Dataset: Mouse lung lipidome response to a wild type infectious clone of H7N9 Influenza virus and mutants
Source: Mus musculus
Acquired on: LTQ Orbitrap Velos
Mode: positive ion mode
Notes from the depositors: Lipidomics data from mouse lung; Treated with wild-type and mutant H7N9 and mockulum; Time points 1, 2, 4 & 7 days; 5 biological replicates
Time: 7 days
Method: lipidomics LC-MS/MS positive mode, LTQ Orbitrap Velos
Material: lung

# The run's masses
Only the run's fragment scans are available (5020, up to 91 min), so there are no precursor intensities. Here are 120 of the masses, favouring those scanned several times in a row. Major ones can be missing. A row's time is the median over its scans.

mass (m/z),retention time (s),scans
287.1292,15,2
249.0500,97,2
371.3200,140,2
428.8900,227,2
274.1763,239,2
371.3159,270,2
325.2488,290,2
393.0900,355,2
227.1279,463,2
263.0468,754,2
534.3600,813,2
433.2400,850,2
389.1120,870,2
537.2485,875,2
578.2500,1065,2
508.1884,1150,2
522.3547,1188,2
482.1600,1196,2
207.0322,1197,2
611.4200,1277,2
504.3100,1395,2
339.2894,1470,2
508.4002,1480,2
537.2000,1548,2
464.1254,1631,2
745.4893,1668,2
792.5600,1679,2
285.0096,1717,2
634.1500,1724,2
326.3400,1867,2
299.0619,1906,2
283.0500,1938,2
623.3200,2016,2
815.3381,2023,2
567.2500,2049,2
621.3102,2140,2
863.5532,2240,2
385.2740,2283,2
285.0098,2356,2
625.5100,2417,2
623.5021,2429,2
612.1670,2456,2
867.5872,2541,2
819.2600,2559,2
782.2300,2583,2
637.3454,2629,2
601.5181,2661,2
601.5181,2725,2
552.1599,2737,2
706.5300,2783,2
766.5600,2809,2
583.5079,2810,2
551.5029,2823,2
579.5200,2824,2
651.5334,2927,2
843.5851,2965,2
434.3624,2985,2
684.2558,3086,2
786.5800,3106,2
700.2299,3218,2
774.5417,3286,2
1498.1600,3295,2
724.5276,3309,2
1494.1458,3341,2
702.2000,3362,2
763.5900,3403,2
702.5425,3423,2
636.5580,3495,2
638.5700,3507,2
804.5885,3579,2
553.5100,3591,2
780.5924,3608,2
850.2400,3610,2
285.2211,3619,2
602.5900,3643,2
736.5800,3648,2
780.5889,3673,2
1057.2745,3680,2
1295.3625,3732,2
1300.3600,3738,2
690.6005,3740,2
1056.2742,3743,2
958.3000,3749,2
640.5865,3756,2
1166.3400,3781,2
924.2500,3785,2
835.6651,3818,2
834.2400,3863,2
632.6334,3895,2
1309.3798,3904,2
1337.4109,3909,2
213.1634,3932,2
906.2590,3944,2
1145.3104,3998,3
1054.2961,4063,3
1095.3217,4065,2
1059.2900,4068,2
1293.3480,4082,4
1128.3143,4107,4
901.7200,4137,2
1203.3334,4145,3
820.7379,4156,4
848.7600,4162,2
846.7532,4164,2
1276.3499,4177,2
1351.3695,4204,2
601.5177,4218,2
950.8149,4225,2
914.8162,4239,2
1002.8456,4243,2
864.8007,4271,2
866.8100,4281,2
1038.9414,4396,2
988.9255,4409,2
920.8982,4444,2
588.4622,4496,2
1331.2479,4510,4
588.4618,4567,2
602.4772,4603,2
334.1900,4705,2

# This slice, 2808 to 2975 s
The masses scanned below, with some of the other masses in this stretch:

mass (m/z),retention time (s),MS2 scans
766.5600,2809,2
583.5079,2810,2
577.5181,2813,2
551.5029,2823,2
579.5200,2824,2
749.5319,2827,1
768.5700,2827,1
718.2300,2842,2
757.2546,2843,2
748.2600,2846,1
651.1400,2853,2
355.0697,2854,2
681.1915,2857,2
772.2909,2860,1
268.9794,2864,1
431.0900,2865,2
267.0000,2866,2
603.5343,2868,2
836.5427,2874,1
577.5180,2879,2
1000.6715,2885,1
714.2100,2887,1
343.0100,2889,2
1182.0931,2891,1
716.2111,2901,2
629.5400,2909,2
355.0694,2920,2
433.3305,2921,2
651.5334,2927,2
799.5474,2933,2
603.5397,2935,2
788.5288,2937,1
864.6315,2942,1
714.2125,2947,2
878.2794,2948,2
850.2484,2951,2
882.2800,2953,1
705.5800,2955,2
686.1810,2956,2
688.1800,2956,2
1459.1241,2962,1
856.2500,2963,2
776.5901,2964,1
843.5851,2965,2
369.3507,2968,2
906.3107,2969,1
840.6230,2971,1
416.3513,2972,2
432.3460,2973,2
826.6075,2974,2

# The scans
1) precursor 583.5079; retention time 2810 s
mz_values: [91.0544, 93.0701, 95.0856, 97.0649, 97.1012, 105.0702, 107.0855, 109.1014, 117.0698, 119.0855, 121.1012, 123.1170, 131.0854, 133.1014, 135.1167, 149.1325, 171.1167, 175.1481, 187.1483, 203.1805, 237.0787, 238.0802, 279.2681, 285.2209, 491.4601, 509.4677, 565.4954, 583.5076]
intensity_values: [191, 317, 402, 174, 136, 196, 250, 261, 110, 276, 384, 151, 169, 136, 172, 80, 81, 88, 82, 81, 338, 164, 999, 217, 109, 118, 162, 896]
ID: Ion formula probably C39H67O3+. Confidence 0.51.
Annotated peaks:
  583.5076 = C39H67O3+ precursor
  491.4601 = C36H59+ (loss of C3H8O3)
  285.2209 = C20H29O+
  279.2681 = C19H35O+
  203.1805 = C15H23+
  187.1483 = C14H19+
  175.1481 = C13H19+
  171.1167 = C13H15+
  149.1325 = C11H17+
  135.1167 = C10H15+
  133.1014 = C10H13+
  131.0854 = C10H11+
  123.1170 = C9H15+
  121.1012 = C9H13+
  119.0855 = C9H11+
  117.0698 = C9H9+
  109.1014 = C8H13+
  107.0855 = C8H11+
  105.0702 = C8H9+
  97.1012 = C7H13+
  97.0649 = C6H9O+
  95.0856 = C7H11+
  93.0701 = C7H9+
  91.0544 = C7H7+

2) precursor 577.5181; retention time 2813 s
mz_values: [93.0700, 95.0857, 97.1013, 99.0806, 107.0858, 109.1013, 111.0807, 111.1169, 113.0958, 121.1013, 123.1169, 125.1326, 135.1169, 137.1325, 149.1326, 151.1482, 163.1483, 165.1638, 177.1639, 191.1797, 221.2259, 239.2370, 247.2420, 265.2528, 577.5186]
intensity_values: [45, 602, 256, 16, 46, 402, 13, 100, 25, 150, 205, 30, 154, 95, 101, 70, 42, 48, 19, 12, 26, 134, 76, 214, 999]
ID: The ion is C37H69O4+. Confidence 1.00. Class: Glycerolipids.
Annotated peaks:
  577.5186 = C37H69O4+ precursor
  265.2528 = C18H33O+
  247.2420 = C18H31+
  239.2370 = C16H31O+
  221.2259 = C16H29+
  165.1638 = C12H21+
  163.1483 = C12H19+
  151.1482 = C11H19+
  149.1326 = C11H17+
  137.1325 = C10H17+
  135.1169 = C10H15+
  125.1326 = C9H17+
  123.1169 = C9H15+
  121.1013 = C9H13+
  113.0958 = C7H13O+
  111.1169 = C8H15+
  109.1013 = C8H13+
  107.0858 = C8H11+
  97.1013 = C7H13+
  95.0857 = C7H11+
  93.0700 = C7H9+

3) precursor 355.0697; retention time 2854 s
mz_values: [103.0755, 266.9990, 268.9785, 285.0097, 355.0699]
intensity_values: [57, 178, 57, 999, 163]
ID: Likely siloxane background ion. Confidence 0.95.

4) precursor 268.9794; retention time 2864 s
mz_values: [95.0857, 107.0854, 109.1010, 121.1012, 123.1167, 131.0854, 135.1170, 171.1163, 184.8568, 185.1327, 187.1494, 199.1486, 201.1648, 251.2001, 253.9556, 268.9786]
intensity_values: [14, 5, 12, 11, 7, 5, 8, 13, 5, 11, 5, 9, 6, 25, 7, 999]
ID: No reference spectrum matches. No formula scored well.

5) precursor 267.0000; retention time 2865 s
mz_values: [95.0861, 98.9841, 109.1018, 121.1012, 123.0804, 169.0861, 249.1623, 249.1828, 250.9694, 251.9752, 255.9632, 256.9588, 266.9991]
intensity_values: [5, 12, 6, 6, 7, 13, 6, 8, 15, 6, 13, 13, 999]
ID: Likely inorganic or metal-containing ion. Confidence 0.80.

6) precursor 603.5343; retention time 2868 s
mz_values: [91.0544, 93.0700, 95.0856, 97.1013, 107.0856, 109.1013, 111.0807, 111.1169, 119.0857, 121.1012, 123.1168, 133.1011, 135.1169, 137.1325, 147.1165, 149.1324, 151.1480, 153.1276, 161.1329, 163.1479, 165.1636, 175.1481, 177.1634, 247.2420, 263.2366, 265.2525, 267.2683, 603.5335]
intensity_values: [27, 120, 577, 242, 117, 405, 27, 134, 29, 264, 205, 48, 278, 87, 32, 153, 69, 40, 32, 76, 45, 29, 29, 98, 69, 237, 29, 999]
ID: Ion C39H71O4+, likely [M+H-H2O]+ of C39H72O5; structure open. Confidence 0.96. Class: Glycerolipids.
Annotated peaks:
  603.5335 = C39H71O4+ precursor
  267.2683 = C18H35O+
  265.2525 = C18H33O+
  263.2366 = C18H31O+
  247.2420 = C18H31+
  177.1634 = C13H21+
  175.1481 = C13H19+
  165.1636 = C12H21+
  163.1479 = C12H19+
  161.1329 = C12H17+
  153.1276 = C10H17O+
  151.1480 = C11H19+
  149.1324 = C11H17+
  147.1165 = C11H15+
  137.1325 = C10H17+
  135.1169 = C10H15+
  133.1011 = C10H13+
  123.1168 = C9H15+
  121.1012 = C9H13+
  119.0857 = C9H11+
  111.1169 = C8H15+
  111.0807 = C7H11O+
  109.1013 = C8H13+
  107.0856 = C8H11+
  97.1013 = C7H13+
  95.0856 = C7H11+
  93.0700 = C7H9+
  91.0544 = C7H7+

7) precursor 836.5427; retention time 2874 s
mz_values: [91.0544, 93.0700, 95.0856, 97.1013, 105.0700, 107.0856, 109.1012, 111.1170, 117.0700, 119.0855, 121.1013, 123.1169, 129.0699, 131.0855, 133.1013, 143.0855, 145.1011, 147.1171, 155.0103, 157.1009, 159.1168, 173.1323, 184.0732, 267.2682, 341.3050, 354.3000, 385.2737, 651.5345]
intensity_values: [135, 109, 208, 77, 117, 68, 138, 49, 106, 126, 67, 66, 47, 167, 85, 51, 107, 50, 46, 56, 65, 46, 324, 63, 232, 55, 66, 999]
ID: Level 3: PS 40:6 | C46H78NO10P | [M+H]+.
Annotated peaks:
  385.2737 = C25H37O3+
  354.3000 = C21H40NO3+
  341.3050 = C21H41O3+
  267.2682 = C18H35O+
  173.1323 = C13H17+
  159.1168 = C12H15+
  157.1009 = C12H13+
  155.0103 = C3H8O5P+
  147.1171 = C11H15+
  145.1011 = C11H13+
  143.0855 = C11H11+
  133.1013 = C10H13+
  131.0855 = C10H11+
  129.0699 = C10H9+
  123.1169 = C9H15+
  121.1013 = C9H13+
  119.0855 = C9H11+
  117.0700 = C9H9+
  111.1170 = C8H15+
  109.1012 = C8H13+
  107.0856 = C8H11+
  105.0700 = C8H9+
  97.1013 = C7H13+
  95.0856 = C7H11+
  93.0700 = C7H9+
  91.0544 = C7H7+

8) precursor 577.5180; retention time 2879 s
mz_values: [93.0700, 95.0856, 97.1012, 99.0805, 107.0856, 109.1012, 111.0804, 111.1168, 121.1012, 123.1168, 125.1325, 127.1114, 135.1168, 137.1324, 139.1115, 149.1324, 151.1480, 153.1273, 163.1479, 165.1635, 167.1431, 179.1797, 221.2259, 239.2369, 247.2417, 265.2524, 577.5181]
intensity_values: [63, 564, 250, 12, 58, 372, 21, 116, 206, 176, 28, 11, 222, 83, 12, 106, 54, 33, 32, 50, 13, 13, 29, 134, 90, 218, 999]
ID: The ion is C37H69O4+. Confidence 1.00. Class: Glycerolipids.
Annotated peaks:
  577.5181 = C37H69O4+ precursor
  265.2524 = C18H33O+
  247.2417 = C18H31+
  239.2369 = C16H31O+
  221.2259 = C16H29+
  165.1635 = C12H21+
  163.1479 = C12H19+
  153.1273 = C10H17O+
  151.1480 = C11H19+
  149.1324 = C11H17+
  137.1324 = C10H17+
  135.1168 = C10H15+
  125.1325 = C9H17+
  123.1168 = C9H15+
  121.1012 = C9H13+
  111.1168 = C8H15+
  109.1012 = C8H13+
  107.0856 = C8H11+
  97.1012 = C7H13+
  95.0856 = C7H11+
  93.0700 = C7H9+

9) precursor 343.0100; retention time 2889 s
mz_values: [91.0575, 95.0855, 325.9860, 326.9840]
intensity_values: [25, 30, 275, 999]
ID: Likely inorganic or metal-containing ion. Confidence 0.80.

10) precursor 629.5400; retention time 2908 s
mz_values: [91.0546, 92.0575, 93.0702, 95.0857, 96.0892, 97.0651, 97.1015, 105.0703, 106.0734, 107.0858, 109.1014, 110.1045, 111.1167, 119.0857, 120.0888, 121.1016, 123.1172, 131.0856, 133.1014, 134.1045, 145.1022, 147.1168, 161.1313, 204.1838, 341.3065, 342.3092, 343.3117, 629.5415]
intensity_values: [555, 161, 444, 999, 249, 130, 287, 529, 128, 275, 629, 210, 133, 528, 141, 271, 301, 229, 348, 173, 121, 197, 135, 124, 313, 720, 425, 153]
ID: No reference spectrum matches. No formula scored well. Low-mass fragments fit 147.1168 C11H15+, 133.1014 C10H13+, 131.0856 C10H11+, 123.1172 C9H15+, 121.1016 C9H13+, 119.0857 C9H11+, 111.1167 C8H15+, 109.1014 C8H13+, 107.0858 C8H11+, 105.0703 C8H9+, 97.1015 C7H13+, 97.0651 C6H9O+, 95.0857 C7H11+, 93.0702 C7H9+, 91.0546 C7H7+.

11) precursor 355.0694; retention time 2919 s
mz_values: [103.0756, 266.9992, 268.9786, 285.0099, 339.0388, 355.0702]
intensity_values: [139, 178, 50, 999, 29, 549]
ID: Likely siloxane background ion. Confidence 0.95.

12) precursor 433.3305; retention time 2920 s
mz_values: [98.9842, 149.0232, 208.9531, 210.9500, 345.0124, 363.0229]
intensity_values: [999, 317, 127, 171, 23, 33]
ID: Ion formula probably C27H45O4+. A better scan would help confirm this. Some main peaks are unassigned, so the spectrum may be mixed.

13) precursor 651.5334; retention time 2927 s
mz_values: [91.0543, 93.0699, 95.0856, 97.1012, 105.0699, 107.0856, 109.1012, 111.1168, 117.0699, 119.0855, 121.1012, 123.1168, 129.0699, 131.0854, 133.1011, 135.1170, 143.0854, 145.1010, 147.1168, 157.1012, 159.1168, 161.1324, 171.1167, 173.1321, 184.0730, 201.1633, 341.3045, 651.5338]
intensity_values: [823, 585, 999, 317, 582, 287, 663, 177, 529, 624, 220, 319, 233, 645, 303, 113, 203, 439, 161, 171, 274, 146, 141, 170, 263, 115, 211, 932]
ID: Ion C43H71O4+, likely [M+H-H2O]+ of C43H72O5; structure open. Confidence 0.95. Class: Glycerolipids.
Annotated peaks:
  651.5338 = C43H71O4+ precursor
  341.3045 = C21H41O3+
  201.1633 = C15H21+
  173.1321 = C13H17+
  171.1167 = C13H15+
  161.1324 = C12H17+
  159.1168 = C12H15+
  157.1012 = C12H13+
  147.1168 = C11H15+
  145.1010 = C11H13+
  143.0854 = C11H11+
  135.1170 = C10H15+
  133.1011 = C10H13+
  131.0854 = C10H11+
  129.0699 = C10H9+
  123.1168 = C9H15+
  121.1012 = C9H13+
  119.0855 = C9H11+
  117.0699 = C9H9+
  111.1168 = C8H15+
  109.1012 = C8H13+
  107.0856 = C8H11+
  105.0699 = C8H9+
  97.1012 = C7H13+
  95.0856 = C7H11+
  93.0699 = C7H9+
  91.0543 = C7H7+

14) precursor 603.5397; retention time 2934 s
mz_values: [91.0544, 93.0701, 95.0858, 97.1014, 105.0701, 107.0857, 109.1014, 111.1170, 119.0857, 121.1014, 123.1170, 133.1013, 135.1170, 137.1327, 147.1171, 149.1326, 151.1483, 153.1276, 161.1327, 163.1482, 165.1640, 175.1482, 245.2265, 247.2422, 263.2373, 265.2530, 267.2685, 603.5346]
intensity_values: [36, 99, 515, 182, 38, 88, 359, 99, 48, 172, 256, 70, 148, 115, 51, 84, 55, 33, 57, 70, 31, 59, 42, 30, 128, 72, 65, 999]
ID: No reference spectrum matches. No formula scored well. Low-mass fragments fit 165.1640 C12H21+, 163.1482 C12H19+, 161.1327 C12H17+, 153.1276 C10H17O+, 151.1483 C11H19+, 149.1326 C11H17+, 147.1171 C11H15+, 137.1327 C10H17+, 135.1170 C10H15+, 133.1013 C10H13+, 123.1170 C9H15+, 121.1014 C9H13+, 119.0857 C9H11+, 111.1170 C8H15+, 109.1014 C8H13+, 107.0857 C8H11+, 105.0701 C8H9+, 97.1014 C7H13+, 95.0858 C7H11+, 93.0701 C7H9+, 91.0544 C7H7+.

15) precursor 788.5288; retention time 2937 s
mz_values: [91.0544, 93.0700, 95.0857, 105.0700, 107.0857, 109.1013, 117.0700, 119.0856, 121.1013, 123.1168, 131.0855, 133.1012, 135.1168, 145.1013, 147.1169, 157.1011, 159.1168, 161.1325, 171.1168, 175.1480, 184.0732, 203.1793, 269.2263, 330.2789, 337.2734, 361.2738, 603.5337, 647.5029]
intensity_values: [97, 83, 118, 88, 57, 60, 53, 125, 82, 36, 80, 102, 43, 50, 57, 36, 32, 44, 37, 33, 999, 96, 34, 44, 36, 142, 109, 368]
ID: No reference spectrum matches. No formula scored well. Low-mass fragments fit 147.1169 C11H15+, 133.1012 C10H13+, 131.0855 C10H11+, 121.1013 C9H13+, 119.0856 C9H11+, 117.0700 C9H9+, 109.1013 C8H13+, 107.0857 C8H11+, 105.0700 C8H9+, 95.0857 C7H11+, 93.0700 C7H9+, 91.0544 C7H7+.

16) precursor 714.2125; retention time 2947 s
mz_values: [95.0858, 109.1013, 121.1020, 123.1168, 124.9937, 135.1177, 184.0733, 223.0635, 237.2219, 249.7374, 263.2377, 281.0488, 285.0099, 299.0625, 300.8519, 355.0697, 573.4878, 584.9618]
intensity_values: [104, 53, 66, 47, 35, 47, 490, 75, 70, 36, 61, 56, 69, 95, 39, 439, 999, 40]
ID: Likely siloxane background ion. A better scan would help confirm this. Confidence 0.93.

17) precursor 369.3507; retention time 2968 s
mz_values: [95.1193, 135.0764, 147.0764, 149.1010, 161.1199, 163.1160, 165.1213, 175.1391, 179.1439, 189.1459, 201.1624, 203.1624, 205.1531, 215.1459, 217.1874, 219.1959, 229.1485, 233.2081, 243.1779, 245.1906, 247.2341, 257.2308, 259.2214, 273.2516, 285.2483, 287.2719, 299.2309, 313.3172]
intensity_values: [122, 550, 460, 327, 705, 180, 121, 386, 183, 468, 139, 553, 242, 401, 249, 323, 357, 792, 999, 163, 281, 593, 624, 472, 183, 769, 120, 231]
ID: The ion is C27H45+. A better scan would help confirm this. Some main peaks are unassigned, so the spectrum may be mixed.

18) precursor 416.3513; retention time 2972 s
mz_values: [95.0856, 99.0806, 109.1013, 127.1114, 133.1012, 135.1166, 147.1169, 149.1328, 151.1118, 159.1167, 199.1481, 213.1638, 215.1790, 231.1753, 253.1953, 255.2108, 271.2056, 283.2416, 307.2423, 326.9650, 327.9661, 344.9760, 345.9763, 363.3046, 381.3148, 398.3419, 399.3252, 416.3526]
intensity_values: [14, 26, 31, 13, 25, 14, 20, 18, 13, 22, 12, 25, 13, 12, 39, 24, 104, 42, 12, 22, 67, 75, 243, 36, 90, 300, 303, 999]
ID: The ion is C27H46NO2+. Confidence 0.99. Class: Steroids and steroid derivatives.
Annotated peaks:
  416.3526 = C27H46NO2+ precursor
  399.3252 = C27H43O2+ (loss of NH3)
  398.3419 = C27H44NO+ (loss of H2O)
  381.3148 = C27H41O+ (loss of H2O + NH3)
  363.3046 = C27H39+ (loss of 2 H2O + NH3)
  283.2416 = C21H31+
  271.2056 = C19H27O+
  255.2108 = C19H27+
  231.1753 = C16H23O+
  215.1790 = C16H23+
  213.1638 = C16H21+
  199.1481 = C15H19+
  159.1167 = C12H15+
  151.1118 = C10H15O+
  149.1328 = C11H17+
  147.1169 = C11H15+
  135.1166 = C10H15+
  133.1012 = C10H13+
  127.1114 = C8H15O+
  109.1013 = C8H13+
  99.0806 = C6H11O+
  95.0856 = C7H11+
Chance of each structure for C27H45NO2 [M+H]+:
  CC(CN)CCC1OC2CC3C4CCC5CC(=O)CCC5(C)C4CCC3(C)C2C1C 33%
  CC(CN)CCC(=O)C(C)C1CCC2C3CC=C4CC(O)CCC4(C)C3CCC12C 12%
  CC(CO)CCC1OC2CC3C4CC=C5CC(N)CCC5(C)C4CCC3(C)C2C1C 5%
  something else 50%

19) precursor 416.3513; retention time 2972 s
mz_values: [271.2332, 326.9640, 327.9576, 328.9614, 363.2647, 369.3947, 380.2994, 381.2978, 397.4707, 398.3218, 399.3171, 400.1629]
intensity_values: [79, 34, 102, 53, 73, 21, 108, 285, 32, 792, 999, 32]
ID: The ion is C27H46NO2+. A better scan would help confirm this.

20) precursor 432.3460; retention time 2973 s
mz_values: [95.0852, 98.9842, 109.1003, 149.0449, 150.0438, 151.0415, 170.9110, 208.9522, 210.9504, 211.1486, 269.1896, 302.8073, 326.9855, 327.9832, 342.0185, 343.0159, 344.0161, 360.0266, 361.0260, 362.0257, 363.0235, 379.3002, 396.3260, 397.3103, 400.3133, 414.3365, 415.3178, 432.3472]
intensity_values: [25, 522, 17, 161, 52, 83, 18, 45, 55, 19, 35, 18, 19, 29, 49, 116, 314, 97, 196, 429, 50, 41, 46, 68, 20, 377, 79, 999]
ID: Ion formula probably C27H46NO3+. Some main peaks are unassigned, so the spectrum may be mixed.

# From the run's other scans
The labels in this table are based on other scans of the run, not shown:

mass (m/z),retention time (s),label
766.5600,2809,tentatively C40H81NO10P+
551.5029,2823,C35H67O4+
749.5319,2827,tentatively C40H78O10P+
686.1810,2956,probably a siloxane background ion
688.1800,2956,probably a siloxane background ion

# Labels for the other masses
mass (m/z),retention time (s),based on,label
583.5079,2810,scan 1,tentatively C39H67O3+
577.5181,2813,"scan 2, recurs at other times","C37H69O4+ (perhaps background, or a peak's tail)"
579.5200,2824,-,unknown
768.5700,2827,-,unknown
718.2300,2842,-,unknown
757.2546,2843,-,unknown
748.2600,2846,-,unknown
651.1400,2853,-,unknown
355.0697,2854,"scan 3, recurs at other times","probably a siloxane background ion (perhaps background, or a peak's tail)"
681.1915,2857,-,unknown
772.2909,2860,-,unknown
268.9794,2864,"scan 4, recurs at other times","unknown (perhaps background, or a peak's tail)"
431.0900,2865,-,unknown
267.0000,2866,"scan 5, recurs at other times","probably an inorganic or metal-containing ion (perhaps background, or a peak's tail)"
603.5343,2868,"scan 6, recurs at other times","probably C39H72O5 [M+H-H2O]+ (perhaps background, or a peak's tail)"
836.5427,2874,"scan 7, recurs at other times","PS 40:6, C46H78NO10P [M+H]+ (perhaps background, or a peak's tail)"
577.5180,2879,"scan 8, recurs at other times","C37H69O4+ (perhaps background, or a peak's tail)"
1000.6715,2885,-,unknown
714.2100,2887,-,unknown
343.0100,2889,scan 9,probably an inorganic or metal-containing ion
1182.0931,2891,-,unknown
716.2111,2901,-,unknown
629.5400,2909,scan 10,unknown
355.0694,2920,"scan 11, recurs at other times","probably a siloxane background ion (perhaps background, or a peak's tail)"
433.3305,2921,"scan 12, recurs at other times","tentatively C27H45O4+ (the spectrum may be mixed) (perhaps background, or a peak's tail)"
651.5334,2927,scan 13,probably C43H72O5 [M+H-H2O]+
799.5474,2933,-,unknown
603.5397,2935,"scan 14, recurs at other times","unknown (perhaps background, or a peak's tail)"
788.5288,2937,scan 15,unknown
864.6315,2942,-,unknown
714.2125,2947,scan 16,probably a siloxane background ion
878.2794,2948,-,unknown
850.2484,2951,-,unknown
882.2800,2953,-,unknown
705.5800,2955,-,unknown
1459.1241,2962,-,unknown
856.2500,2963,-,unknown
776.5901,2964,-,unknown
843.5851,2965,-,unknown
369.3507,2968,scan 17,probably C27H45+ (the spectrum may be mixed)
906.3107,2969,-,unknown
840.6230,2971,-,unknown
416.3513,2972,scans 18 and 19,C27H46NO2+
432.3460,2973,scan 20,tentatively C27H46NO3+ (the spectrum may be mixed)
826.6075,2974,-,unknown